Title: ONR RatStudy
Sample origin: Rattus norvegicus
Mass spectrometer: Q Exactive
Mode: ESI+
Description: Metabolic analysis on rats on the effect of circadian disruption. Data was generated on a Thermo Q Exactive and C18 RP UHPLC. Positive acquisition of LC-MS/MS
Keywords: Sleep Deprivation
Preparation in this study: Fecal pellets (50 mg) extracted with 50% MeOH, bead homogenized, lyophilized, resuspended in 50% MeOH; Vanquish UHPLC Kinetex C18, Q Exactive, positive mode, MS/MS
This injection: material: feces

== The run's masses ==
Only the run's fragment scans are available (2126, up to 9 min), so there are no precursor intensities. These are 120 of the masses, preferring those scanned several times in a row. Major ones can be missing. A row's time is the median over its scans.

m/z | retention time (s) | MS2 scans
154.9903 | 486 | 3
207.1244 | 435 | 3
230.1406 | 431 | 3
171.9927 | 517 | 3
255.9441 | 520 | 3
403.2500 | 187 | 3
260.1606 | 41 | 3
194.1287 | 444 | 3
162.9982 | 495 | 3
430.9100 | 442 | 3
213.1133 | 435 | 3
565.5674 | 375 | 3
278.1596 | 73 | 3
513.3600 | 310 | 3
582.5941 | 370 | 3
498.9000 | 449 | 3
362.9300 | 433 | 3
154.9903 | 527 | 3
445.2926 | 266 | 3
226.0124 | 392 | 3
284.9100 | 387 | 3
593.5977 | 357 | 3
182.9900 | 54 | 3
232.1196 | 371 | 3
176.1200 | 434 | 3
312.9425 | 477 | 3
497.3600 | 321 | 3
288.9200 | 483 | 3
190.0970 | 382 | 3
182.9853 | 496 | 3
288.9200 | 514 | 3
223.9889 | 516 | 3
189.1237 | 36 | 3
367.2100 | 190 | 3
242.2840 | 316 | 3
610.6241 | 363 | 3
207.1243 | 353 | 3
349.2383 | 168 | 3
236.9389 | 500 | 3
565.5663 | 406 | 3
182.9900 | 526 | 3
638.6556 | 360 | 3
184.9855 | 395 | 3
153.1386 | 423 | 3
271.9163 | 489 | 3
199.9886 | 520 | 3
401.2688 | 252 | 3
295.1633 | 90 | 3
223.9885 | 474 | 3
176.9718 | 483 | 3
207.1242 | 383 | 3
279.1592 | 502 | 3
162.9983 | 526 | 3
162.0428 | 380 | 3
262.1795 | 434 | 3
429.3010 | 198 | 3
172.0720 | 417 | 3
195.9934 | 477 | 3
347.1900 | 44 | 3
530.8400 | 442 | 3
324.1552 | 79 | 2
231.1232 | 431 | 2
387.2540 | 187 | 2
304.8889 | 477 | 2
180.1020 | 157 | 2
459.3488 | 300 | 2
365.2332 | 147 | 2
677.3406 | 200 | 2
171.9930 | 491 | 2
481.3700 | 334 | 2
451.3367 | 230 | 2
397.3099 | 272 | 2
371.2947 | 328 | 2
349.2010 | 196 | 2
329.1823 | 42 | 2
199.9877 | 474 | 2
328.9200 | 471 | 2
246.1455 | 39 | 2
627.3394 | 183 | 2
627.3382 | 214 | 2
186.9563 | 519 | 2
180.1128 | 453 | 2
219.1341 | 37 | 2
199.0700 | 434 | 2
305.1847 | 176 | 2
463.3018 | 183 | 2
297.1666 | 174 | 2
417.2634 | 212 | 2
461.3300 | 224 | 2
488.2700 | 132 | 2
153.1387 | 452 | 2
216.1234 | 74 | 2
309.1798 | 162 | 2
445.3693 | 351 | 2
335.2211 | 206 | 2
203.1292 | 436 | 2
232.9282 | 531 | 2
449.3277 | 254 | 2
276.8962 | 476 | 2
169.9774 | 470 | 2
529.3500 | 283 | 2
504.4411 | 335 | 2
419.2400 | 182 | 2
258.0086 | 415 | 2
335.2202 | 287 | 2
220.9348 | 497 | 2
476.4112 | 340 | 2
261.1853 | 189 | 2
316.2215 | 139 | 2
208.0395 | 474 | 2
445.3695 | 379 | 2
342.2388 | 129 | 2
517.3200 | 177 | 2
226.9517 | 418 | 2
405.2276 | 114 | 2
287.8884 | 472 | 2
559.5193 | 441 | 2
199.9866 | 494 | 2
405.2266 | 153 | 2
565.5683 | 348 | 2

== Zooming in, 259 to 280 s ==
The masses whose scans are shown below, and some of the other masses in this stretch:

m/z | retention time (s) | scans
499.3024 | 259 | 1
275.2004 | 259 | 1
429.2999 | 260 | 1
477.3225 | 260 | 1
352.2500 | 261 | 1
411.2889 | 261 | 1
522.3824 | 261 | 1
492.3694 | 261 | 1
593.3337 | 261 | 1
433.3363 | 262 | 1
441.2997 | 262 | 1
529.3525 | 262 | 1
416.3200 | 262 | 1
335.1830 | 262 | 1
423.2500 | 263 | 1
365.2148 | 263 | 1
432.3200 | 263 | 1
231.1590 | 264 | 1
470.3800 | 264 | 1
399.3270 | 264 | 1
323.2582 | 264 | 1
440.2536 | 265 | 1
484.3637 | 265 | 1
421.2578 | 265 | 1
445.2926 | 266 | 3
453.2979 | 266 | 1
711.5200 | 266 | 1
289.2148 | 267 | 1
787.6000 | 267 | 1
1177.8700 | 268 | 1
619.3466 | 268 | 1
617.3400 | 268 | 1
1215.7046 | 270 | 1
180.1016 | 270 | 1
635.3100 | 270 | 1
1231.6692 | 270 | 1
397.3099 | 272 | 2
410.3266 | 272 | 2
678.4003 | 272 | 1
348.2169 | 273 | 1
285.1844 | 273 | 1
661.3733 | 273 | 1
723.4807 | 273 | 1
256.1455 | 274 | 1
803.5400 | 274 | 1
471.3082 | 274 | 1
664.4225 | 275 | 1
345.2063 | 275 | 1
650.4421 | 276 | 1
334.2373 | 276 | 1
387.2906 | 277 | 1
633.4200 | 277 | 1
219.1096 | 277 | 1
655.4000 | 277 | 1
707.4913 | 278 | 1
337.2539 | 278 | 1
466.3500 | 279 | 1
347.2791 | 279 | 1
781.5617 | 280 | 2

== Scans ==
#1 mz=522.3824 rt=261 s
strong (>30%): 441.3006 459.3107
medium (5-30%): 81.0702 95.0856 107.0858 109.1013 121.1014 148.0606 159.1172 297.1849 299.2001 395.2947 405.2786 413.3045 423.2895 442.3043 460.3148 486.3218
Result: Tentative composition C30H52NO6+. This scan alone may not settle the call.
Peak formulas, by exact mass:
81.0702 C6H9+
95.0856 C7H11+
107.0858 C8H11+
109.1013 C8H13+
121.1014 C9H13+
148.0606 C5H10NO4+
159.1172 C12H15+
395.2947 C27H39O2+
405.2786 C28H37O2+
413.3045 C27H41O3+
423.2895 C28H39O3+
441.3006 C28H41O4+
459.3107 C28H43O5+

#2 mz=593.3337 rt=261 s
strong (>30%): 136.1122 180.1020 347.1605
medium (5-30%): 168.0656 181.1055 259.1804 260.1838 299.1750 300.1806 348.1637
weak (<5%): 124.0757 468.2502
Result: Tentatively Urobilinogen, CCC1=C(C)C(Cc2[nH]c(Cc3[nH]c(CC4NC(=O)C(C)=C4CC)c(C)c3CCC(=O)O)c(CCC(=O)O)c2C)NC1=O (C33H44N4O6, [M+H]+).
Peak formulas, by exact mass:
124.0757 C7H10NO+
136.1122 C9H14N+
168.0656 C8H10NO3+
180.1020 C10H14NO2+
259.1804 C16H23N2O+
299.1750 C18H23N2O2+
347.1605 C18H23N2O5+
468.2502 C26H34N3O5+
Candidates for C33H44N4O6 [M+H]+, with the chance of each:
Urobilinogen, CCC1=C(C)C(Cc2[nH]c(Cc3[nH]c(CC4NC(=O)C(C)=C4CC)c(C)c3CCC(=O)O)c(CCC(=O)O)c2C)NC1=O, p=0.61
CCC1=C(C)C(Cc2[nH]c(Cc3[nH]c(CC4NC(=O)C(CC)=C4C)c(C)c3CCC(=O)O)c(CCC(=O)O)c2C)NC1=O, p=0.08
other, p=0.31

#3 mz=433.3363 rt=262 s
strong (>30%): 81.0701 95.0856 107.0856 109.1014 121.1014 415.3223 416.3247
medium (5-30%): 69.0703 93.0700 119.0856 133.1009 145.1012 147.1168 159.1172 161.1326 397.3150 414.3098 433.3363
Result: Losses from the precursor: 2 H2O to 397.3150. Small ions: 161.1326 C12H17+, 159.1172 C12H15+, 147.1168 C11H15+, 145.1012 C11H13+, 133.1009 C10H13+, 121.1014 C9H13+, 119.0856 C9H11+, 109.1014 C8H13+, 107.0856 C8H11+, 95.0856 C7H11+, 93.0700 C7H9+, 81.0701 C6H9+, 69.0703 C5H9+. Formula candidates: C24H49O4S+ 0.18. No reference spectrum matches.

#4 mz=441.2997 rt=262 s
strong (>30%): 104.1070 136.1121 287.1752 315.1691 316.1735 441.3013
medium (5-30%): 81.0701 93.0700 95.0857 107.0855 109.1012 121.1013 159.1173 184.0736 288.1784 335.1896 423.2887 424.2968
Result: Tentative composition C28H41O4+.

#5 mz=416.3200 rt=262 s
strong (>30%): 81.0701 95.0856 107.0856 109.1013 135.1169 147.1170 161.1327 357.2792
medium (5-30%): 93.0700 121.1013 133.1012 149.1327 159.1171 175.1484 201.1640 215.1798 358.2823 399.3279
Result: Small ions: 161.1327 C12H17+, 159.1171 C12H15+, 149.1327 C11H17+, 147.1170 C11H15+, 135.1169 C10H15+, 133.1012 C10H13+, 121.1013 C9H13+, 109.1013 C8H13+, 107.0856 C8H11+, 95.0856 C7H11+, 93.0700 C7H9+, 81.0701 C6H9+. No formula scored well. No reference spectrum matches.

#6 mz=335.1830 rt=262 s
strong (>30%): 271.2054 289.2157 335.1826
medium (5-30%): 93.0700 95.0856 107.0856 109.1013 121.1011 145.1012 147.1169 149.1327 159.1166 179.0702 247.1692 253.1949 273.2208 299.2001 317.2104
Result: Small ions: 159.1166 C12H15+, 149.1327 C11H17+, 147.1169 C11H15+, 145.1012 C11H13+, 121.1011 C9H13+, 109.1013 C8H13+, 107.0856 C8H11+, 95.0856 C7H11+, 93.0700 C7H9+. No formula scored well. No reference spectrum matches.

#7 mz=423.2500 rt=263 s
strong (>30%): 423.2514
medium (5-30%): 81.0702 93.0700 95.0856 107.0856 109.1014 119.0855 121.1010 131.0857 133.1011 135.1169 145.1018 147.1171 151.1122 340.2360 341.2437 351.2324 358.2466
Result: Tentative composition C25H36NaO4+. Another ion of the same compound would help confirm this.
Peak formulas, by exact mass:
81.0702 C6H9+
93.0700 C7H9+
95.0856 C7H11+
107.0856 C8H11+
109.1014 C8H13+
119.0855 C9H11+
121.1010 C9H13+
131.0857 C10H11+
133.1011 C10H13+
135.1169 C10H15+
145.1018 C11H13+
147.1171 C11H15+
151.1122 C10H15O+
340.2360 C21H33NaO2+•
341.2437 C21H34NaO2+ (C4H2O2 lost)
351.2324 C24H31O2+
423.2514 C25H36NaO4+ precursor

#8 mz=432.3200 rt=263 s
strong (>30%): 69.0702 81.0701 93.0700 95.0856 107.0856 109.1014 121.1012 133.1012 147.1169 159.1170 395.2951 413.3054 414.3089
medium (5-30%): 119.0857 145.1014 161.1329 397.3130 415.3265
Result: Tentative composition C27H43O4+. The selected precursor is its M+1 isotope peak.

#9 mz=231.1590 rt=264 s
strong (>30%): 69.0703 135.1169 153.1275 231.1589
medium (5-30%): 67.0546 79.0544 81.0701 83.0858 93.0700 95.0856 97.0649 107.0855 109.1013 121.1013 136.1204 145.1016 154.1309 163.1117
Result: Tentatively 11-methoxy-11-oxoundecanoic acid, COC(=O)CCCCCCCCCC(=O)O or a related isomer (C12H22O4, [M+H]+).
Peak formulas, by exact mass:
67.0546 C5H7+
69.0703 C5H9+
79.0544 C6H7+
81.0701 C6H9+
83.0858 C6H11+
93.0700 C7H9+
95.0856 C7H11+
97.0649 C6H9O+
107.0855 C8H11+
109.1013 C8H13+
121.1013 C9H13+
135.1169 C10H15+
145.1016 C11H13+
153.1275 C10H17O+ (C2H6O3 lost)
163.1117 C11H15O+
231.1589 C12H23O4+ precursor
Candidates for C12H22O4 [M+H]+, with the chance of each:
11-methoxy-11-oxoundecanoic acid, COC(=O)CCCCCCCCCC(=O)O, p=0.22
Dodecanedioic acid, O=C(O)CCCCCCCCCCC(=O)O, p=0.13
other, p=0.65

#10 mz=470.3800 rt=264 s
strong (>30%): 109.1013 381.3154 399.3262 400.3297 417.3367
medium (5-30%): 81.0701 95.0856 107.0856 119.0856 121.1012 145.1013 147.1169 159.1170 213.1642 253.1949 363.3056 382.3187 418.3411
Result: C27H52NO5+; most likely C27H48O5 as [M+NH4]+. No structure assigned. Likely class: Steroids and steroid derivatives.
Peak formulas, by exact mass:
81.0701 C6H9+
95.0856 C7H11+
107.0856 C8H11+
109.1013 C8H13+
119.0856 C9H11+
121.1012 C9H13+
145.1013 C11H13+
147.1169 C11H15+
159.1170 C12H15+
213.1642 C16H21+
253.1949 C19H25+
381.3154 C27H41O+
399.3262 C27H43O2+
417.3367 C27H45O3+ (2 H2O + NH3 lost)
Candidates for C27H48O5 [M+NH4]+, with the chance of each:
5beta-Bufol, CC(CCCC(C)(O)CO)C1CCC2C3C(O)CC4CC(O)CCC4(C)C3CC(O)C12C, p=0.14
5b-Cholestane-3a,7a,12a,24,25-pentol, CC(CCC(O)C(C)(C)O)C1CCC2C3C(O)CC4CC(O)CCC4(C)C3CC(O)C12C, p=0.08
5b-Cholestane-3a,7a,12a,23R,25-pentol, CC(CC(O)CC(C)(C)O)C1CCC2C3C(O)CC4CC(O)CCC4(C)C3CC(O)C12C, p=0.05
5beta-cholestane-3alpha,7alpha,12alpha,24,26-pentol, CC(CO)C(O)CCC(C)C1CCC2C3C(O)CC4CC(O)CCC4(C)C3CC(O)C12C, p=0.04
other, p=0.69

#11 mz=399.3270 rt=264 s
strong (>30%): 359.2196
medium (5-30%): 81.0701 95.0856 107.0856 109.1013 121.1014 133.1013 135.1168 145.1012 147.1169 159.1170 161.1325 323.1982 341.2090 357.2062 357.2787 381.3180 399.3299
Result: Composition C27H43O2+; not identified further. This scan alone may not settle the call. Much of the strong signal is not assigned to this ion.

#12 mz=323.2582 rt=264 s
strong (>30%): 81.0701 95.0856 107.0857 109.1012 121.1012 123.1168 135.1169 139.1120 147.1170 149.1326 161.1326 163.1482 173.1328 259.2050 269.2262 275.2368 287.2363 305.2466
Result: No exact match. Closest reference: rosiptor, C=C1CCC2C(CN)C(C3(C)CCC(O)CC3CO)CCC12C ([M+H]+ 322.2741), shifted by +0.9840 (+O -HN). (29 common, 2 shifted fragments) So [M+H]+ of C20H34O3. The formula is firmer than the structure.
Peak formulas, by exact mass:
81.0701 C6H9+
95.0856 C7H11+
107.0857 C8H11+
109.1012 C8H13+
121.1012 C9H13+
123.1168 C9H15+
135.1169 C10H15+
147.1170 C11H15+
149.1326 C11H17+
161.1326 C12H17+
163.1482 C12H19+
173.1328 C13H17+
269.2262 C20H29+ (3 H2O lost)
287.2363 C20H31O+ (2 H2O lost)
305.2466 C20H33O2+ (H2O lost)

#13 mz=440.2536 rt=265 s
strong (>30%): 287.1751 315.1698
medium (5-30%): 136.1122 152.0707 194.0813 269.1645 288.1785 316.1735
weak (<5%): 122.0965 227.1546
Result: Tentative composition C25H34N3O4+. The call may need more than this one scan.
Peak formulas, by exact mass:
122.0965 C8H12N+
136.1122 C9H14N+
152.0707 C8H10NO2+
194.0813 C10H12NO3+
227.1546 C15H19N2+
269.1645 C17H21N2O+
287.1751 C17H23N2O2+
315.1698 C18H23N2O3+

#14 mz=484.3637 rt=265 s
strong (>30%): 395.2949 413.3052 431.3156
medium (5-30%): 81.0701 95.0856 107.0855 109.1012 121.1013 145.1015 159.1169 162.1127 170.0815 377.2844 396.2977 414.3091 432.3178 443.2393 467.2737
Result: Composition C27H50NO6+; not identified further. Likely class: Steroids and steroid derivatives.
Peak formulas, by exact mass:
81.0701 C6H9+
95.0856 C7H11+
107.0855 C8H11+
109.1012 C8H13+
121.1013 C9H13+
145.1015 C11H13+
159.1169 C12H15+
162.1127 C7H16NO3+
170.0815 C8H12NO3+
395.2949 C27H39O2+
413.3052 C27H41O3+
431.3156 C27H43O4+ (2 H2O + NH3 lost)

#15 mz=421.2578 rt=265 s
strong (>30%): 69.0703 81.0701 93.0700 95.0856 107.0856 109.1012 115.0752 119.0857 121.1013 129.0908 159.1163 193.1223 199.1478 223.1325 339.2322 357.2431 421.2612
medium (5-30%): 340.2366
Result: Composition C24H37O6+; not identified further. Likely class: Steroids and steroid derivatives.
Peak formulas, by exact mass:
69.0703 C5H9+
81.0701 C6H9+
93.0700 C7H9+
95.0856 C7H11+
107.0856 C8H11+
109.1012 C8H13+
115.0752 C6H11O2+
119.0857 C9H11+
121.1013 C9H13+
129.0908 C7H13O2+
159.1163 C12H15+
193.1223 C12H17O2+
199.1478 C15H19+
223.1325 C13H19O3+
339.2322 C23H31O2+
357.2431 C23H33O3+ (CH2O2 + H2O lost)
421.2612 C24H37O6+ precursor

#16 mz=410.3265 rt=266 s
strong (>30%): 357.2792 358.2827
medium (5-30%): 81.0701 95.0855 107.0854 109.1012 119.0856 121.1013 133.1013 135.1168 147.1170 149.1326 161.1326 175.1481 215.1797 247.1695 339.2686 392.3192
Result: Likely Deoxycholic acid, CC(CCC(=O)O)C1CCC2C3CCC4CC(O)CCC4(C)C3CC(O)C12C or a close isomer (C24H40O4, [M+NH4]+). Likely class: Steroids and steroid derivatives.
Peak formulas, by exact mass:
81.0701 C6H9+
95.0855 C7H11+
107.0854 C8H11+
109.1012 C8H13+
119.0856 C9H11+
121.1013 C9H13+
133.1013 C10H13+
135.1168 C10H15+
147.1170 C11H15+
149.1326 C11H17+
161.1326 C12H17+
175.1481 C13H19+
215.1797 C16H23+
339.2686 C24H35O+
357.2792 C24H37O2+ (2 H2O + NH3 lost)
Candidates for C24H40O4 [M+NH4]+, with the chance of each:
Deoxycholic acid, CC(CCC(=O)O)C1CCC2C3CCC4CC(O)CCC4(C)C3CC(O)C12C, p=0.40
Hyodeoxycholic acid, CC(CCC(=O)O)C1CCC2C3CC(O)C4CC(O)CCC4(C)C3CCC12C, p=0.08
ChenoDeoxyCholic acid, CC(CCC(=O)O)C1CCC2C3C(O)CC4CC(O)CCC4(C)C3CCC12C, p=0.08
CC(CCC(=O)O)C1CCC2C3CCC4CC(O)CCC4(C)C3C(O)CC12C, p=0.04
11beta,12beta-Dihydroxy-5beta-cholan-24-oic Acid, CC(CCC(=O)O)C1CCC2C3CCC4CCCCC4(C)C3C(O)C(O)C12C, p=0.04
other, p=0.36

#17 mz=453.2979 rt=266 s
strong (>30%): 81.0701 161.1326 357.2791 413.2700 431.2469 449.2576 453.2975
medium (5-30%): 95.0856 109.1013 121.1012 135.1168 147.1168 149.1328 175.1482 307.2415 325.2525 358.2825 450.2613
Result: Tentative composition C27H42NaO4+. Another ion of the same compound would help confirm this.
Peak formulas, by exact mass:
81.0701 C6H9+
95.0856 C7H11+
109.1013 C8H13+
121.1012 C9H13+
135.1168 C10H15+
147.1168 C11H15+
149.1328 C11H17+
161.1326 C12H17+
175.1482 C13H19+
453.2975 C27H42NaO4+ precursor

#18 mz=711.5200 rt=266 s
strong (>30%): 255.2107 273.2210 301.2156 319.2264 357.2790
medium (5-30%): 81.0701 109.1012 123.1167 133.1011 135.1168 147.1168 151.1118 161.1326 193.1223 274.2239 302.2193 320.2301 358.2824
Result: Small ions: 161.1326 C12H17+, 147.1168 C11H15+, 135.1168 C10H15+, 133.1011 C10H13+, 123.1167 C9H15+, 109.1012 C8H13+, 81.0701 C6H9+. No formula scored well. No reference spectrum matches.

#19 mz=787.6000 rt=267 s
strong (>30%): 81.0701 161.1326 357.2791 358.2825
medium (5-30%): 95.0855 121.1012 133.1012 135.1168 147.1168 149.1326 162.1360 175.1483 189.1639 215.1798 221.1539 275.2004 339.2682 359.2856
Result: Composition C48H81O8+; not identified further. The selected precursor is its M+2 isotope peak.

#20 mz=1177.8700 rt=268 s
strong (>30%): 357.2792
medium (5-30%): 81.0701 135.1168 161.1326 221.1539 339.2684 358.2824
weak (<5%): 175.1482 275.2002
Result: Small ions: 161.1326 C12H17+, 135.1168 C10H15+, 81.0701 C6H9+. No formula scored well. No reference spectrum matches.

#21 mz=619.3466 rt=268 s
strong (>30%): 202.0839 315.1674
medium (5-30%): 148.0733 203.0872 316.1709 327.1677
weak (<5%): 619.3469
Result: Likely Stercobilinogen, CCC1C(=O)NC(Cc2[nH]c(Cc3[nH]c(CC4NC(=O)C(C)C4CC)c(C)c3CCC(=O)O)c(CCC(=O)O)c2C)C1C (C33H48N4O6, [M+Na]+).
Peak formulas, by exact mass:
148.0733 C7H11NNaO+
202.0839 C10H13NNaO2+
619.3469 C33H48N4NaO6+ precursor
Candidates for C33H48N4O6 [M+Na]+, with the chance of each:
Stercobilinogen, CCC1C(=O)NC(Cc2[nH]c(Cc3[nH]c(CC4NC(=O)C(C)C4CC)c(C)c3CCC(=O)O)c(CCC(=O)O)c2C)C1C, p=0.77
other, p=0.23

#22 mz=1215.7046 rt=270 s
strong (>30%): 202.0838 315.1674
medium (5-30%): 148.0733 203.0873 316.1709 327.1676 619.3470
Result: Appears at about the same time as scan 21, and the two masses fit one molecule, C33H48N4O6, as [M+Na]+ there and [2M+Na]+ here. That would make the ion C66H96N8NaO12+.
Peak formulas, by exact mass:
148.0733 C7H11NNaO+

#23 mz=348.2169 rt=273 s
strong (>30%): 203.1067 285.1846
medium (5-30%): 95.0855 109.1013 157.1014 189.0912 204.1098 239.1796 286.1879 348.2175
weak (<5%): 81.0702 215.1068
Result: C20H30NO4+; most likely C20H26O4 as [M+NH4]+. No structure assigned. Likely class: Prenol lipids.
Peak formulas, by exact mass:
81.0702 C6H9+
95.0855 C7H11+
109.1013 C8H13+
157.1014 C12H13+
189.0912 C12H13O2+
203.1067 C13H15O2+
215.1068 C14H15O2+
239.1796 C18H23+
285.1846 C19H25O2+ (CH5NO2 lost)
348.2175 C20H30NO4+ precursor
Candidates for C20H26O4 [M+NH4]+, with the chance of each:
CC(C(=O)O)c1ccc2c(c1)CCC1C(C)(C(=O)O)CCCC21C, p=0.36
other, p=0.64

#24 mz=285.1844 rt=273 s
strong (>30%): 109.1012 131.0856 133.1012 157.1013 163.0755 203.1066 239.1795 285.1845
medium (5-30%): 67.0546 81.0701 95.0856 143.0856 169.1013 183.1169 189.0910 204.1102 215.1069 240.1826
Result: Composition C19H25O2+; not identified further.
Peak formulas, by exact mass:
67.0546 C5H7+
81.0701 C6H9+
95.0856 C7H11+
109.1012 C8H13+
131.0856 C10H11+
133.1012 C10H13+
143.0856 C11H11+
157.1013 C12H13+
163.0755 C10H11O2+
169.1013 C13H13+
183.1169 C14H15+
189.0910 C12H13O2+ (C7H12 lost)
203.1066 C13H15O2+ (C6H10 lost)
215.1069 C14H15O2+ (C5H10 lost)
239.1795 C18H23+ (CH2O2 lost)
285.1845 C19H25O2+ precursor

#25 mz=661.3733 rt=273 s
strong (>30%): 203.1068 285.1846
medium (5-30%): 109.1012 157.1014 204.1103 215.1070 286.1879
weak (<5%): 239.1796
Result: Comes out with scan 23, and the two masses fit one molecule, C20H26O4, as [M+NH4]+ there and [2M+H]+ here. That would make the ion C40H53O8+.
Peak formulas, by exact mass:
109.1012 C8H13+
157.1014 C12H13+
203.1068 C13H15O2+
215.1070 C14H15O2+
239.1796 C18H23+
285.1846 C19H25O2+
Candidates for C20H26O4 [2M+H]+, with the chance of each:
CC(C(=O)O)c1ccc2c(c1)CCC1C(C)(C(=O)O)CCCC21C, p=0.26
other, p=0.74

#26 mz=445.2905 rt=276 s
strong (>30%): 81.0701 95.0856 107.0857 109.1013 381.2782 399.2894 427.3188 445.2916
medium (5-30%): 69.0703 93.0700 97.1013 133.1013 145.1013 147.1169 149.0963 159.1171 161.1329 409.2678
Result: Losses from the precursor: 2 H2O to 409.2678. Small ions: 161.1329 C12H17+, 159.1171 C12H15+, 147.1169 C11H15+, 145.1013 C11H13+, 133.1013 C10H13+, 109.1013 C8H13+, 107.0857 C8H11+, 97.1013 C7H13+, 95.0856 C7H11+, 93.0700 C7H9+, 81.0701 C6H9+, 69.0703 C5H9+. No formula scored well. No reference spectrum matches. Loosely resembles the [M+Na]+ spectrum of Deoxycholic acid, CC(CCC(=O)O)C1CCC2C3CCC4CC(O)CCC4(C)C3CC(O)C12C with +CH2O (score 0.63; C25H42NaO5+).

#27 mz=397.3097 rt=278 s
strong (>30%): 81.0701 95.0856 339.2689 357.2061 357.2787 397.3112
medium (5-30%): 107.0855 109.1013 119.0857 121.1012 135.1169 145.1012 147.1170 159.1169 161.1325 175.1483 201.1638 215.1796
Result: Composition C27H41O2+; not identified further. Likely class: Steroids and steroid derivatives.
Peak formulas, by exact mass:
81.0701 C6H9+
95.0856 C7H11+
107.0855 C8H11+
109.1013 C8H13+
119.0857 C9H11+
121.1012 C9H13+
135.1169 C10H15+
145.1012 C11H13+
147.1170 C11H15+
159.1169 C12H15+
161.1325 C12H17+
175.1483 C13H19+
201.1638 C15H21+
215.1796 C16H23+
339.2689 C24H35O+ (C3H6O lost)
357.2787 C24H37O2+ (C3H4 lost)
397.3112 C27H41O2+ precursor
Candidates, with the chance of each:
3beta,7alpha-Dihydroxy-5-cholestenoate, CC(CCCC(C)C1CCC2C3C(O)C=C4CC(O)CCC4(C)C3CCC12C)C(=O)O as [M+H-2H2O]+, p=0.22
CC(CCCC(C)C1CCC2C3C=CC4=CC(O)CCC4(C)C3CCC12C)C(=O)O as [M+H-H2O]+, p=0.04
3beta,4beta-dihydroxycholest-5-en-26-oate, CC(CCCC(C)C1CCC2C3CC=C4C(O)C(O)CCC4(C)C3CCC12C)C(=O)O as [M+H-2H2O]+, p=0.04
other, p=0.70

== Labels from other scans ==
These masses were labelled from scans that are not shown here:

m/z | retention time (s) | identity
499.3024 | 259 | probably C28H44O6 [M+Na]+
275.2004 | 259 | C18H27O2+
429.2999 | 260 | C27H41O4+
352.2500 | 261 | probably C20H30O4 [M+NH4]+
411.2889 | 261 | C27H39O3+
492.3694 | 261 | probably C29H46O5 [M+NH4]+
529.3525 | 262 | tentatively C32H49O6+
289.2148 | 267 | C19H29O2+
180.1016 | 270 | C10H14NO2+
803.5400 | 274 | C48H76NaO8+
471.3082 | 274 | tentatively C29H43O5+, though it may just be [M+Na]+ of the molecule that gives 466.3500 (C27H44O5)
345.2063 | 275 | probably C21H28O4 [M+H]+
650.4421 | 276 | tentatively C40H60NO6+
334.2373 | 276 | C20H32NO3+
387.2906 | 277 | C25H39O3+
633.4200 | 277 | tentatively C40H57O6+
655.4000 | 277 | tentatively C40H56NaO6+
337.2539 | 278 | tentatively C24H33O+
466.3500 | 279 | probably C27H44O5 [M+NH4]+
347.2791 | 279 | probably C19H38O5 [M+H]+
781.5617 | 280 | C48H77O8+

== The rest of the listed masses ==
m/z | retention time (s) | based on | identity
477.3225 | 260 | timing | probably [M+H]+ of the molecule that gives 499.3024 (C28H44O6)
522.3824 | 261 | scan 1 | tentatively C30H52NO6+
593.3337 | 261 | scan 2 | tentatively Urobilinogen, C33H44N4O6 [M+H]+
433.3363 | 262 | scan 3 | unknown
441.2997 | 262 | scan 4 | tentatively C28H41O4+
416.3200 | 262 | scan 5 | unknown
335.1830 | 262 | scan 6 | unknown
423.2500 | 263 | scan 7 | tentatively C25H36NaO4+
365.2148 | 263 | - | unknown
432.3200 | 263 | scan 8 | perhaps an isotope peak of C27H43O4+
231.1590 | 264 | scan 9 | tentatively 11-methoxy-11-oxoundecanoic acid or an isomer, C12H22O4 [M+H]+
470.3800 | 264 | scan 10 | probably C27H48O5 [M+NH4]+
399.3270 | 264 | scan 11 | probably C27H43O2+ (the spectrum may be mixed)
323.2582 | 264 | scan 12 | probably C20H34O3 [M+H]+
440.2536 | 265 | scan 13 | tentatively C25H34N3O4+
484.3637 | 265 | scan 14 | C27H50NO6+
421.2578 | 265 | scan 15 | C24H37O6+
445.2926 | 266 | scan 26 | unknown
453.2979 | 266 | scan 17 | tentatively C27H42NaO4+
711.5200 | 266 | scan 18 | unknown
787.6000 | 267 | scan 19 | perhaps an isotope peak of C48H81O8+
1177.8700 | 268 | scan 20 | unknown
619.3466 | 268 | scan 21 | likely Stercobilinogen, C33H48N4O6 [M+Na]+
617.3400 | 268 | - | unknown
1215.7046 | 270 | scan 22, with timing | probably [2M+Na]+ of the molecule that gives 619.3466 (likely Stercobilinogen)
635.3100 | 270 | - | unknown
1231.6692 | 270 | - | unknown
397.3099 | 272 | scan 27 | C27H41O2+
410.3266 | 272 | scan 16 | likely Deoxycholic acid or an isomer, C24H40O4 [M+NH4]+
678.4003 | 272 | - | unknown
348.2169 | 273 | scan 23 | probably C20H26O4 [M+NH4]+
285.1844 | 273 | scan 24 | C19H25O2+
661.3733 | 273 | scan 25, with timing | probably [2M+H]+ of the molecule that gives 348.2169 (C20H26O4)
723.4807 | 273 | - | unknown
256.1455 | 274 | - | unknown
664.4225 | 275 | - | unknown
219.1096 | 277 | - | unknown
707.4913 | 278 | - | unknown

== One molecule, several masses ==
- At 259 s, 2 masses probably come from one molecule, C28H44O6: 499.3024 [M+Na]+ and 477.3225 [M+H]+.
- At 268 s, 2 masses probably come from one molecule, likely Stercobilinogen (C33H48N4O6): 619.3466 [M+Na]+ and 1215.7046 [2M+Na]+.
- At 273 s, 2 masses probably come from one molecule, C20H26O4: 348.2169 [M+NH4]+ and 661.3733 [2M+H]+.